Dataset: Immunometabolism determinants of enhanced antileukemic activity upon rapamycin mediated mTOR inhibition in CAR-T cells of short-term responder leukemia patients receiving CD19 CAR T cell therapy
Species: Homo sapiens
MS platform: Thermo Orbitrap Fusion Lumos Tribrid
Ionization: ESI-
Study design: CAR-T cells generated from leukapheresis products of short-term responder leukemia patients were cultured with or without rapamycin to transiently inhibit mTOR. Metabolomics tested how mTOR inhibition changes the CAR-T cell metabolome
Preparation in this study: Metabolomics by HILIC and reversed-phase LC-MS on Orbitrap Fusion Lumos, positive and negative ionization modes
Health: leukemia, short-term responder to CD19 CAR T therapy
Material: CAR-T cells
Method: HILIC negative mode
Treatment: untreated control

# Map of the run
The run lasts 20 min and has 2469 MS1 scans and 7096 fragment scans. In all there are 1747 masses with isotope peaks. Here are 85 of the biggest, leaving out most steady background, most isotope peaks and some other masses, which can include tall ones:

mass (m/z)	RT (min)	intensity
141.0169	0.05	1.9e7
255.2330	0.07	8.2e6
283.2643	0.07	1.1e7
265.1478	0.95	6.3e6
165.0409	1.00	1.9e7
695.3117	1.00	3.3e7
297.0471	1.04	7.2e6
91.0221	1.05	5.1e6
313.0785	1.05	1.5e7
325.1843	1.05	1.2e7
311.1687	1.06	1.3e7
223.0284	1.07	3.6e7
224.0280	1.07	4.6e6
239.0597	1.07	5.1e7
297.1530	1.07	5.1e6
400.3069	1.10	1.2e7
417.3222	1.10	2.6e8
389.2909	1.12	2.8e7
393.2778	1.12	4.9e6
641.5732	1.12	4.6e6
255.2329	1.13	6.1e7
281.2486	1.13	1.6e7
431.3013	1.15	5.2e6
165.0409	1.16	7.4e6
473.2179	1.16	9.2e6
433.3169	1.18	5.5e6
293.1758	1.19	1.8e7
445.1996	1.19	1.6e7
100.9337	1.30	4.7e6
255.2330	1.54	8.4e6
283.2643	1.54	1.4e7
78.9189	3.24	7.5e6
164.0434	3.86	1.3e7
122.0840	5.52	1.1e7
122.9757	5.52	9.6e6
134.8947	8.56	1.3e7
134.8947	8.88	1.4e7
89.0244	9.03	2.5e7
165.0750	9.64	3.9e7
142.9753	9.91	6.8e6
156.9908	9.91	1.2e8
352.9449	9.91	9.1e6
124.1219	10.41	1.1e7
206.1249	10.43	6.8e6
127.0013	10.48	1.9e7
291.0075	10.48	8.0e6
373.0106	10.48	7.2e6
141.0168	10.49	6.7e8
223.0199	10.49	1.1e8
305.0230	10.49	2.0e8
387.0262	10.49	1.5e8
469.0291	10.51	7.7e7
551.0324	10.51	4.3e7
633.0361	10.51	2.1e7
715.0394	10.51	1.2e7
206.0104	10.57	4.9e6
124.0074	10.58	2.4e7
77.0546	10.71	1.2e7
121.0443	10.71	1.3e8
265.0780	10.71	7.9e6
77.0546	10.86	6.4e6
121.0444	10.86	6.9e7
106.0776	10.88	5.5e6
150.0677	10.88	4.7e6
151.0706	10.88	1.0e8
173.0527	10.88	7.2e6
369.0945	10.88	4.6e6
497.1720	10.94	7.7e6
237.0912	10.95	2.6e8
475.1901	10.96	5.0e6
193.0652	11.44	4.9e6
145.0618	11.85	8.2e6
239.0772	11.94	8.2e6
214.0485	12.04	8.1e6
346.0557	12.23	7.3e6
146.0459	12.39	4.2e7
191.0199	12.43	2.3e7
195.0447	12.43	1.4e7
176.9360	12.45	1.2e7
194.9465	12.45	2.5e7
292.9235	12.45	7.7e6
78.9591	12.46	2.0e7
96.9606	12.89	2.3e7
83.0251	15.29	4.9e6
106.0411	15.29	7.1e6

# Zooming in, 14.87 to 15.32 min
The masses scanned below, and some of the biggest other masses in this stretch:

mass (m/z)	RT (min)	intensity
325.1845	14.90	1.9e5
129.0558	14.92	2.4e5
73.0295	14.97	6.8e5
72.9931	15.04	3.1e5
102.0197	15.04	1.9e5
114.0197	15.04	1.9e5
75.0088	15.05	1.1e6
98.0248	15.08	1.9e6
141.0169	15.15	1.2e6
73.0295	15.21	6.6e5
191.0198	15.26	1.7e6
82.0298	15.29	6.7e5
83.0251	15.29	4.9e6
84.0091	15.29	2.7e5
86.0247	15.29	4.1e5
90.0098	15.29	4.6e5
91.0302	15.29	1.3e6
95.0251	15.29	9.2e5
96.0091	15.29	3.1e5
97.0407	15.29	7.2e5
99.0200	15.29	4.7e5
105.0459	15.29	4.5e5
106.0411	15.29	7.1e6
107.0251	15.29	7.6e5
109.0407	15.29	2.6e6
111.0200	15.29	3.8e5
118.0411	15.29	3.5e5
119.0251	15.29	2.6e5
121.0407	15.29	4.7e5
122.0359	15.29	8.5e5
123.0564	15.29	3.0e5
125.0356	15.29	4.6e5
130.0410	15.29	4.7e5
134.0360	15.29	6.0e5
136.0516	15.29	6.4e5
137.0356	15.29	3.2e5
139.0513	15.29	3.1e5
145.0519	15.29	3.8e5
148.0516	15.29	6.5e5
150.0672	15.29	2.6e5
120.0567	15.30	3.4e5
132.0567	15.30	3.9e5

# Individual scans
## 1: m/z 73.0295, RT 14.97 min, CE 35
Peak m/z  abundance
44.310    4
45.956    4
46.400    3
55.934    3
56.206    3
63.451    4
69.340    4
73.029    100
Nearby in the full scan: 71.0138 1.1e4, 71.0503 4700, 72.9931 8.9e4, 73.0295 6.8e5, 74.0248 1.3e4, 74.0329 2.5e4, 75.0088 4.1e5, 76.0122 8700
The ion is C3H5O2-. This scan alone may not settle the call.

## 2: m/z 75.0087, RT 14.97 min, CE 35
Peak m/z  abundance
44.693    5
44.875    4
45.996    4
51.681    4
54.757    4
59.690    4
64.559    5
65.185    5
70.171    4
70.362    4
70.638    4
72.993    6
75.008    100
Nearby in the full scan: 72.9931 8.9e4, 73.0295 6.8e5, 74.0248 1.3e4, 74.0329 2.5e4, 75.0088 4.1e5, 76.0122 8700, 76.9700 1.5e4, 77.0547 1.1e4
The ion is C2H3O3-. This scan alone may not settle the call.

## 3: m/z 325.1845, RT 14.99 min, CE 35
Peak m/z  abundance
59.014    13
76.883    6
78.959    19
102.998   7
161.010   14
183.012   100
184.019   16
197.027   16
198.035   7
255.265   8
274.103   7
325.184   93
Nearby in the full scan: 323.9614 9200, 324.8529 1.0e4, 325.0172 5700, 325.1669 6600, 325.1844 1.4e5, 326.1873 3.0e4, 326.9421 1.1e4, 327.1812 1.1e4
Tentatively 4-dodecan-6-ylbenzenesulfonic acid, CCCCCCC(CCCCC)c1ccc(S(=O)(=O)O)cc1 or a related isomer (C18H30O3S, [M-H]-). Likely class: Benzene and substituted derivatives.
Peak assignments: 325.184: C18H29O3S- (precursor) | 197.027: C9H9O3S- | 184.019: C8H8O3S-• | 183.012: C8H7O3S- | 59.014: C2H3O2-

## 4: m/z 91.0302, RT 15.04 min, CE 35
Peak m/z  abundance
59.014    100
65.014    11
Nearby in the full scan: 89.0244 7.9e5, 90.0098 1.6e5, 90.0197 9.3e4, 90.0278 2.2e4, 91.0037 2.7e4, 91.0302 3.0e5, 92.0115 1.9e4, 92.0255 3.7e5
The ion is C5H3N2-. This scan alone may not settle the call. Some main peaks are unassigned, so the spectrum may be mixed.

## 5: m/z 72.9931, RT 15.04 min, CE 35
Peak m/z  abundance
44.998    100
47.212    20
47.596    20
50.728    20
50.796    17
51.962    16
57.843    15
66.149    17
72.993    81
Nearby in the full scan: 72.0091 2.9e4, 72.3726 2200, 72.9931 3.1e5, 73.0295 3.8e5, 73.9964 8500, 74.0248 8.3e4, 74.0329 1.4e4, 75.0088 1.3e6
The ion is C2HO3-. This scan alone may not settle the call. The spectrum may be mixed.

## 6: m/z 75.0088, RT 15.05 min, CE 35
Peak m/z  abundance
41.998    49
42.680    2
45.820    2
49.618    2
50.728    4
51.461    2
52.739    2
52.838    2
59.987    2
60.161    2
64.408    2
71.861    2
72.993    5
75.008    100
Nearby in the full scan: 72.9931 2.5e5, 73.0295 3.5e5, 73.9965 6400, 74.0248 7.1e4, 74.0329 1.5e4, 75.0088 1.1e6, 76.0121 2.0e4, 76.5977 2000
The ion is C2H3O3-.

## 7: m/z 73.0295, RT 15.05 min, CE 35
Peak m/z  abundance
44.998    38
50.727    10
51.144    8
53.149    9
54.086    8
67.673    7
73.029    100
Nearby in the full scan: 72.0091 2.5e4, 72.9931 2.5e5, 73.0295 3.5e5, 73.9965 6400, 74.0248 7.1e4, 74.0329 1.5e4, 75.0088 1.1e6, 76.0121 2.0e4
The ion is C3H5O2-. May be an in-source fragment.

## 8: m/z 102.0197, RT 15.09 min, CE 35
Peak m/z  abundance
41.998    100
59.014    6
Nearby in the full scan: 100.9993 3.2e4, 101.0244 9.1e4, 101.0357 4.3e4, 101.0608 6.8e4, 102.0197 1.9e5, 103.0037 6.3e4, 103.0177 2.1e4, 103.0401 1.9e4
The ion is C3H4NO3-.
Peak assignments: 59.014: C2H3O2- (loss of HNCO) | 41.998: CNO- (loss of C2H4O2)

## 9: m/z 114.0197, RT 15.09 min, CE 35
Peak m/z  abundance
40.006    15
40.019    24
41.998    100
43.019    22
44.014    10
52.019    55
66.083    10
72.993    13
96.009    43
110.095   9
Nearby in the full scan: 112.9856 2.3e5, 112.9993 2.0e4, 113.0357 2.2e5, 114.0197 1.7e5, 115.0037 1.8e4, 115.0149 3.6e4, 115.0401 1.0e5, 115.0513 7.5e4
Likely formula C4H5NO3 ([M-H]-, ion C4H4NO3-).
Structure candidates for C4H5NO3 [M-H]-, most likely first: 14% 3-cyano-2-hydroxypropanoic acid, N#CCC(O)C(=O)O (in silico) | 3% N=C1CC(O)C(=O)O1 (in silico) | 83% not listed
Peak assignments: 96.009: C4H2NO2- (loss of H2O) | 72.993: C2HO3- (loss of C2H3N) | 52.019: C3H2N- (loss of CH2O3) | 44.014: CH2NO- (loss of C3H2O2) | 43.019: C2H3O- (loss of C2HNO2) | 41.998: CNO- (loss of C3H4O2) | 40.019: C2H2N- (loss of C2H2O3)

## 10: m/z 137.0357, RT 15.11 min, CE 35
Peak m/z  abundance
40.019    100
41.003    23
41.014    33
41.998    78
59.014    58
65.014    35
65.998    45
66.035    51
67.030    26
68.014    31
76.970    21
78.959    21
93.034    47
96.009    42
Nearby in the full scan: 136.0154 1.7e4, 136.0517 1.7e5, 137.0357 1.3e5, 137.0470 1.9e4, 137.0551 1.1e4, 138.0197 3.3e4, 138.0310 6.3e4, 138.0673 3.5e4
The ion is C6H5N2O2-.
Peak assignments: 96.009: C4H2NO2- (loss of C2H3N) | 68.014: C3H2NO- (loss of C3H3NO) | 67.030: C3H3N2- (loss of C3H2O2) | 66.035: C4H4N- (loss of C2HNO2) | 65.998: C3NO- (loss of C3H5NO) | 65.014: C3HN2- (loss of C3H4O2) | 59.014: C2H3O2- (loss of C4H2N2) | 41.998: CNO- (loss of C5H5NO) | 41.003: C2HO- (loss of C4H4N2O) | 40.019: C2H2N- (loss of C4H3NO2)

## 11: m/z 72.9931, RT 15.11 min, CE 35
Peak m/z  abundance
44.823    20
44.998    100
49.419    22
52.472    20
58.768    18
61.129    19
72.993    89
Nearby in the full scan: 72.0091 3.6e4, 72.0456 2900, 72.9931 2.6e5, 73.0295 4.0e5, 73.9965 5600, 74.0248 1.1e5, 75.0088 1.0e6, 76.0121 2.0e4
Tentatively glyoxylate, O=CC(=O)O (C2H2O3, [M-H]-). This scan alone may not settle the call. The spectrum may be mixed.
Structure candidates for C2H2O3 [M-H]-, most likely first: 58% glyoxylate, O=CC(=O)O | 5% 3-hydroxyoxiran-2-one, O=C1OC1O | 5% 2,4-dioxabicyclo[1.1.0]butan-1-ol, OC12OC1O2 | 3% dioxet-3-ol, Oc1coo1 | 29% not listed
Peak assignments: 72.993: C2HO3- (precursor) | 44.998: CHO2- (loss of CO)

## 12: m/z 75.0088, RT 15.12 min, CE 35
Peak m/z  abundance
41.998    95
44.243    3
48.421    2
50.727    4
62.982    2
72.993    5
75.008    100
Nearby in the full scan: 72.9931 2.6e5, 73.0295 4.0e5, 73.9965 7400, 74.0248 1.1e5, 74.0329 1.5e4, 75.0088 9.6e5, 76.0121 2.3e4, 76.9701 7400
Likely formula C2H4O3 ([M-H]-, ion C2H3O3-).

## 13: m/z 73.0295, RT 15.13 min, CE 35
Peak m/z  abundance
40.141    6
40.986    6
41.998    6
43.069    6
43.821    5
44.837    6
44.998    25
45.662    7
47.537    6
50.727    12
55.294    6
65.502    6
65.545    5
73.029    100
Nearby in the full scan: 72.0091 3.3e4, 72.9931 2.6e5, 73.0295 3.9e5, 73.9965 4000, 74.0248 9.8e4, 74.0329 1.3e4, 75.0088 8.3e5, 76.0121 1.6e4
The ion is C3H5O2-. May be an in-source fragment.

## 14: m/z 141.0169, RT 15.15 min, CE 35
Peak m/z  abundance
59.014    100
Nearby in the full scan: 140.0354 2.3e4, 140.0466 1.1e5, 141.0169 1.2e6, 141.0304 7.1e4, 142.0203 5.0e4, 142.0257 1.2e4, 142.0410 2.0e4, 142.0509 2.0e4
Probably not a sample metabolite as such: salt cluster ion, C4H6O4Na-.

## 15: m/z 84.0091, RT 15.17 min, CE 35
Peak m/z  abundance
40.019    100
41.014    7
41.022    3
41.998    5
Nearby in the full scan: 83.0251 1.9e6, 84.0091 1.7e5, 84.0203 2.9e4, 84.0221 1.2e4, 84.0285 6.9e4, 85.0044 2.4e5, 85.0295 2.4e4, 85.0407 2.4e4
Tentatively Cyanoacetic acid, N#CCC(=O)O (C3H3NO2, [M-H]-). Likely class: Carboxylic acids and derivatives.
Structure candidates for C3H3NO2 [M-H]-, most likely first: 61% Cyanoacetic acid, N#CCC(=O)O | 18% 1H-azirine-2-carboxylic acid, O=C(O)C1=CN1 | 21% not listed
Peak assignments: 41.998: CNO- (loss of C2H2O) | 40.019: C2H2N- (loss of CO2)

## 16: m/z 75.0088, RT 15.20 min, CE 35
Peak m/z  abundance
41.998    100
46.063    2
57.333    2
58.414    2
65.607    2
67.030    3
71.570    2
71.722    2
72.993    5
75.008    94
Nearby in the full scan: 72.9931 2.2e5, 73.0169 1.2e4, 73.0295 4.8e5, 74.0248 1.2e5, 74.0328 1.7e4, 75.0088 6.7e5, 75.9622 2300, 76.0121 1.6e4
Likely formula C2H4O3 ([M-H]-, ion C2H3O3-). Some main peaks are unassigned, so the spectrum may be mixed.

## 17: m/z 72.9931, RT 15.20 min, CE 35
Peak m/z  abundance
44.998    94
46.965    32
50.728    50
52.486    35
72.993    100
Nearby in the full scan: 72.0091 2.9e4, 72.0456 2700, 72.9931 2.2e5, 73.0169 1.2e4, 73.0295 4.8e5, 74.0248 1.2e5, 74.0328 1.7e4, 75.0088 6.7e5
The ion is C2HO3-. May be an in-source fragment. The spectrum may be mixed.

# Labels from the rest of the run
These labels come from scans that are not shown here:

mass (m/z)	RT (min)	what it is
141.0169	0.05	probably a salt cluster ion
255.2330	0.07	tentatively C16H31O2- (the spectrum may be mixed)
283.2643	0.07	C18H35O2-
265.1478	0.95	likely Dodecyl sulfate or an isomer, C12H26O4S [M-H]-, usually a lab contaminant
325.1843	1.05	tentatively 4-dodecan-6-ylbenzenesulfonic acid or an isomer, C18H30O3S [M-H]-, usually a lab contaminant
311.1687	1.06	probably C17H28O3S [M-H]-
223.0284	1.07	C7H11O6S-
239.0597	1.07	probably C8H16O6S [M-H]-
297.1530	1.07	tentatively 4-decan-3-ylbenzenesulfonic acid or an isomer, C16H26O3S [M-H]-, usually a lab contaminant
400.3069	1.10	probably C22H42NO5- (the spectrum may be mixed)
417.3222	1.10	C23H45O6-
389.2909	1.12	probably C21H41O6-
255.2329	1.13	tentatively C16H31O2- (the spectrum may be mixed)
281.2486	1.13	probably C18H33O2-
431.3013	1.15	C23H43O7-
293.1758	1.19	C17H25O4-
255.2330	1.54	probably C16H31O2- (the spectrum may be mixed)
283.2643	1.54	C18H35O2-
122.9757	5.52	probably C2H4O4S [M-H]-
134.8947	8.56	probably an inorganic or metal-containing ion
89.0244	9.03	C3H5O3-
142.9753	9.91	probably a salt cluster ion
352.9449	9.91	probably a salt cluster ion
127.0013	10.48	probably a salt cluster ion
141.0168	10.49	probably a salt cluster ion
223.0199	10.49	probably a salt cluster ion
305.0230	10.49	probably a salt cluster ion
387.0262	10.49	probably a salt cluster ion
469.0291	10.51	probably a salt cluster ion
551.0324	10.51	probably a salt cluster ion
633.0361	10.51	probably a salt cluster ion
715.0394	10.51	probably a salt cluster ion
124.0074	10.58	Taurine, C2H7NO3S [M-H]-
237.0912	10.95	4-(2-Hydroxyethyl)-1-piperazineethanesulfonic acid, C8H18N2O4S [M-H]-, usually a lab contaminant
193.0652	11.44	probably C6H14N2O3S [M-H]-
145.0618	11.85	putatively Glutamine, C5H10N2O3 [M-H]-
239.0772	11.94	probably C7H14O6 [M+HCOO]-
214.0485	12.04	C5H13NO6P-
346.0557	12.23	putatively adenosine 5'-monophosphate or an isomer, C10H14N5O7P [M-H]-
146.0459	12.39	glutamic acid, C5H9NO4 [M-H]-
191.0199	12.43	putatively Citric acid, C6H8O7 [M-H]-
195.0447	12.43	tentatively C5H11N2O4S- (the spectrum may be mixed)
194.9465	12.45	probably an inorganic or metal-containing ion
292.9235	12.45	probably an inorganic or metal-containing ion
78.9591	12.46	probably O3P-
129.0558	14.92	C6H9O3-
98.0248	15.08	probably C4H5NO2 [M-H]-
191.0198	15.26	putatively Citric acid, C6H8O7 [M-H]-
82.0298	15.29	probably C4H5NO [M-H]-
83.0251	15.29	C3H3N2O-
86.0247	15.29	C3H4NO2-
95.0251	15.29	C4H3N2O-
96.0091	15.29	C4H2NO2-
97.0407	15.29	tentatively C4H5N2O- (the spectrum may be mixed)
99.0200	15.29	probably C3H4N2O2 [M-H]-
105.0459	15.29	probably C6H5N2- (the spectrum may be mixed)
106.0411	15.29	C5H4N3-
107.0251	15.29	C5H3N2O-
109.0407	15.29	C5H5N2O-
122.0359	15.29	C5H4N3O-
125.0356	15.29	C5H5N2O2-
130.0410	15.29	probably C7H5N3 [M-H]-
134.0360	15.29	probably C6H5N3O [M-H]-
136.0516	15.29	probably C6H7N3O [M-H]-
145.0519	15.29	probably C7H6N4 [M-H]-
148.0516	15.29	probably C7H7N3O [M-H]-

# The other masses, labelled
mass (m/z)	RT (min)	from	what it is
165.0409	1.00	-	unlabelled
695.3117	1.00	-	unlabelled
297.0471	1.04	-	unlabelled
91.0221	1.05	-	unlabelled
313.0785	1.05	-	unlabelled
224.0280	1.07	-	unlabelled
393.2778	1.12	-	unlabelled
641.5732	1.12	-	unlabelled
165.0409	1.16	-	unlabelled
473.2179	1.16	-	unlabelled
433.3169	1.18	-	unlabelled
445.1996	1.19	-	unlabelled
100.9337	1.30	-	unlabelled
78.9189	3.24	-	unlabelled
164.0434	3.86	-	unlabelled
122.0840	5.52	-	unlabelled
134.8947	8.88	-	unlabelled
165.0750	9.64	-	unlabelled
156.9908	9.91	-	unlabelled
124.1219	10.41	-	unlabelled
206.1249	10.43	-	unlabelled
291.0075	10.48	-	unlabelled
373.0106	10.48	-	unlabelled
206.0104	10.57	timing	probably [M-H+CH3COONa]- of the molecule that gives 124.0074 (Taurine)
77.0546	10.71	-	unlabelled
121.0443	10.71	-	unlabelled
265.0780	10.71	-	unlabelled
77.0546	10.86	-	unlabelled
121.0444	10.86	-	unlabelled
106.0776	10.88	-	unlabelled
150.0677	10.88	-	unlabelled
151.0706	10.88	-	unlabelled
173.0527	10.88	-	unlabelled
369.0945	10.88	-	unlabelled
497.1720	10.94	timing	probably [2M+Na-2H]- of the molecule that gives 237.0912 (C8H18N2O4S), usually a lab contaminant
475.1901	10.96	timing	probably [2M-H]- of the molecule that gives 237.0912 (C8H18N2O4S), usually a lab contaminant
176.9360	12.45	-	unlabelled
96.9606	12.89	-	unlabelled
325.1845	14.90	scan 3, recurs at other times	tentatively 4-dodecan-6-ylbenzenesulfonic acid or an isomer, C18H30O3S [M-H]-, usually a lab contaminant (perhaps background, or a peak's tail)
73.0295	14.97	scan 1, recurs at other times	probably C3H5O2- (perhaps background, or a peak's tail)
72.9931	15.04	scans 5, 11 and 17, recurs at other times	tentatively glyoxylate, C2H2O3 [M-H]- (the spectrum may be mixed) (perhaps background, or a peak's tail)
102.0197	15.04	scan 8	C3H4NO3-
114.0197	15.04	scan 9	probably C4H5NO3 [M-H]-
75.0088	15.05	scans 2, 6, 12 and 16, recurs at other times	probably C2H4O3 [M-H]- (perhaps background, or a peak's tail)
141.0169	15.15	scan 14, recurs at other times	probably a salt cluster ion (perhaps background, or a peak's tail)
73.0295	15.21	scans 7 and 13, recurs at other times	probably C3H5O2- (perhaps background, or a peak's tail)
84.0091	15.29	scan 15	tentatively Cyanoacetic acid, C3H3NO2 [M-H]-
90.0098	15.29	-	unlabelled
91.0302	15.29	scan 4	probably C5H3N2- (the spectrum may be mixed)
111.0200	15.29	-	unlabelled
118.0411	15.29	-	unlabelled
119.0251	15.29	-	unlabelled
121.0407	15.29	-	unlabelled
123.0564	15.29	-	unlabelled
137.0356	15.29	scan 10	C6H5N2O2-
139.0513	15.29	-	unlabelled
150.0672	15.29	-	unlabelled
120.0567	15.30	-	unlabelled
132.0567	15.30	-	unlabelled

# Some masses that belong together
- At 10.58 min, 2 masses probably come from one molecule, Taurine (C2H7NO3S): 124.0074 [M-H]- and 206.0104 [M-H+CH3COONa]-.
- At 10.95 min, 3 masses probably come from one molecule, 4-(2-Hydroxyethyl)-1-piperazineethanesulfonic acid (C8H18N2O4S), usually a lab contaminant: 237.0912 [M-H]-, 475.1901 [2M-H]- and 497.1720 [2M+Na-2H]-.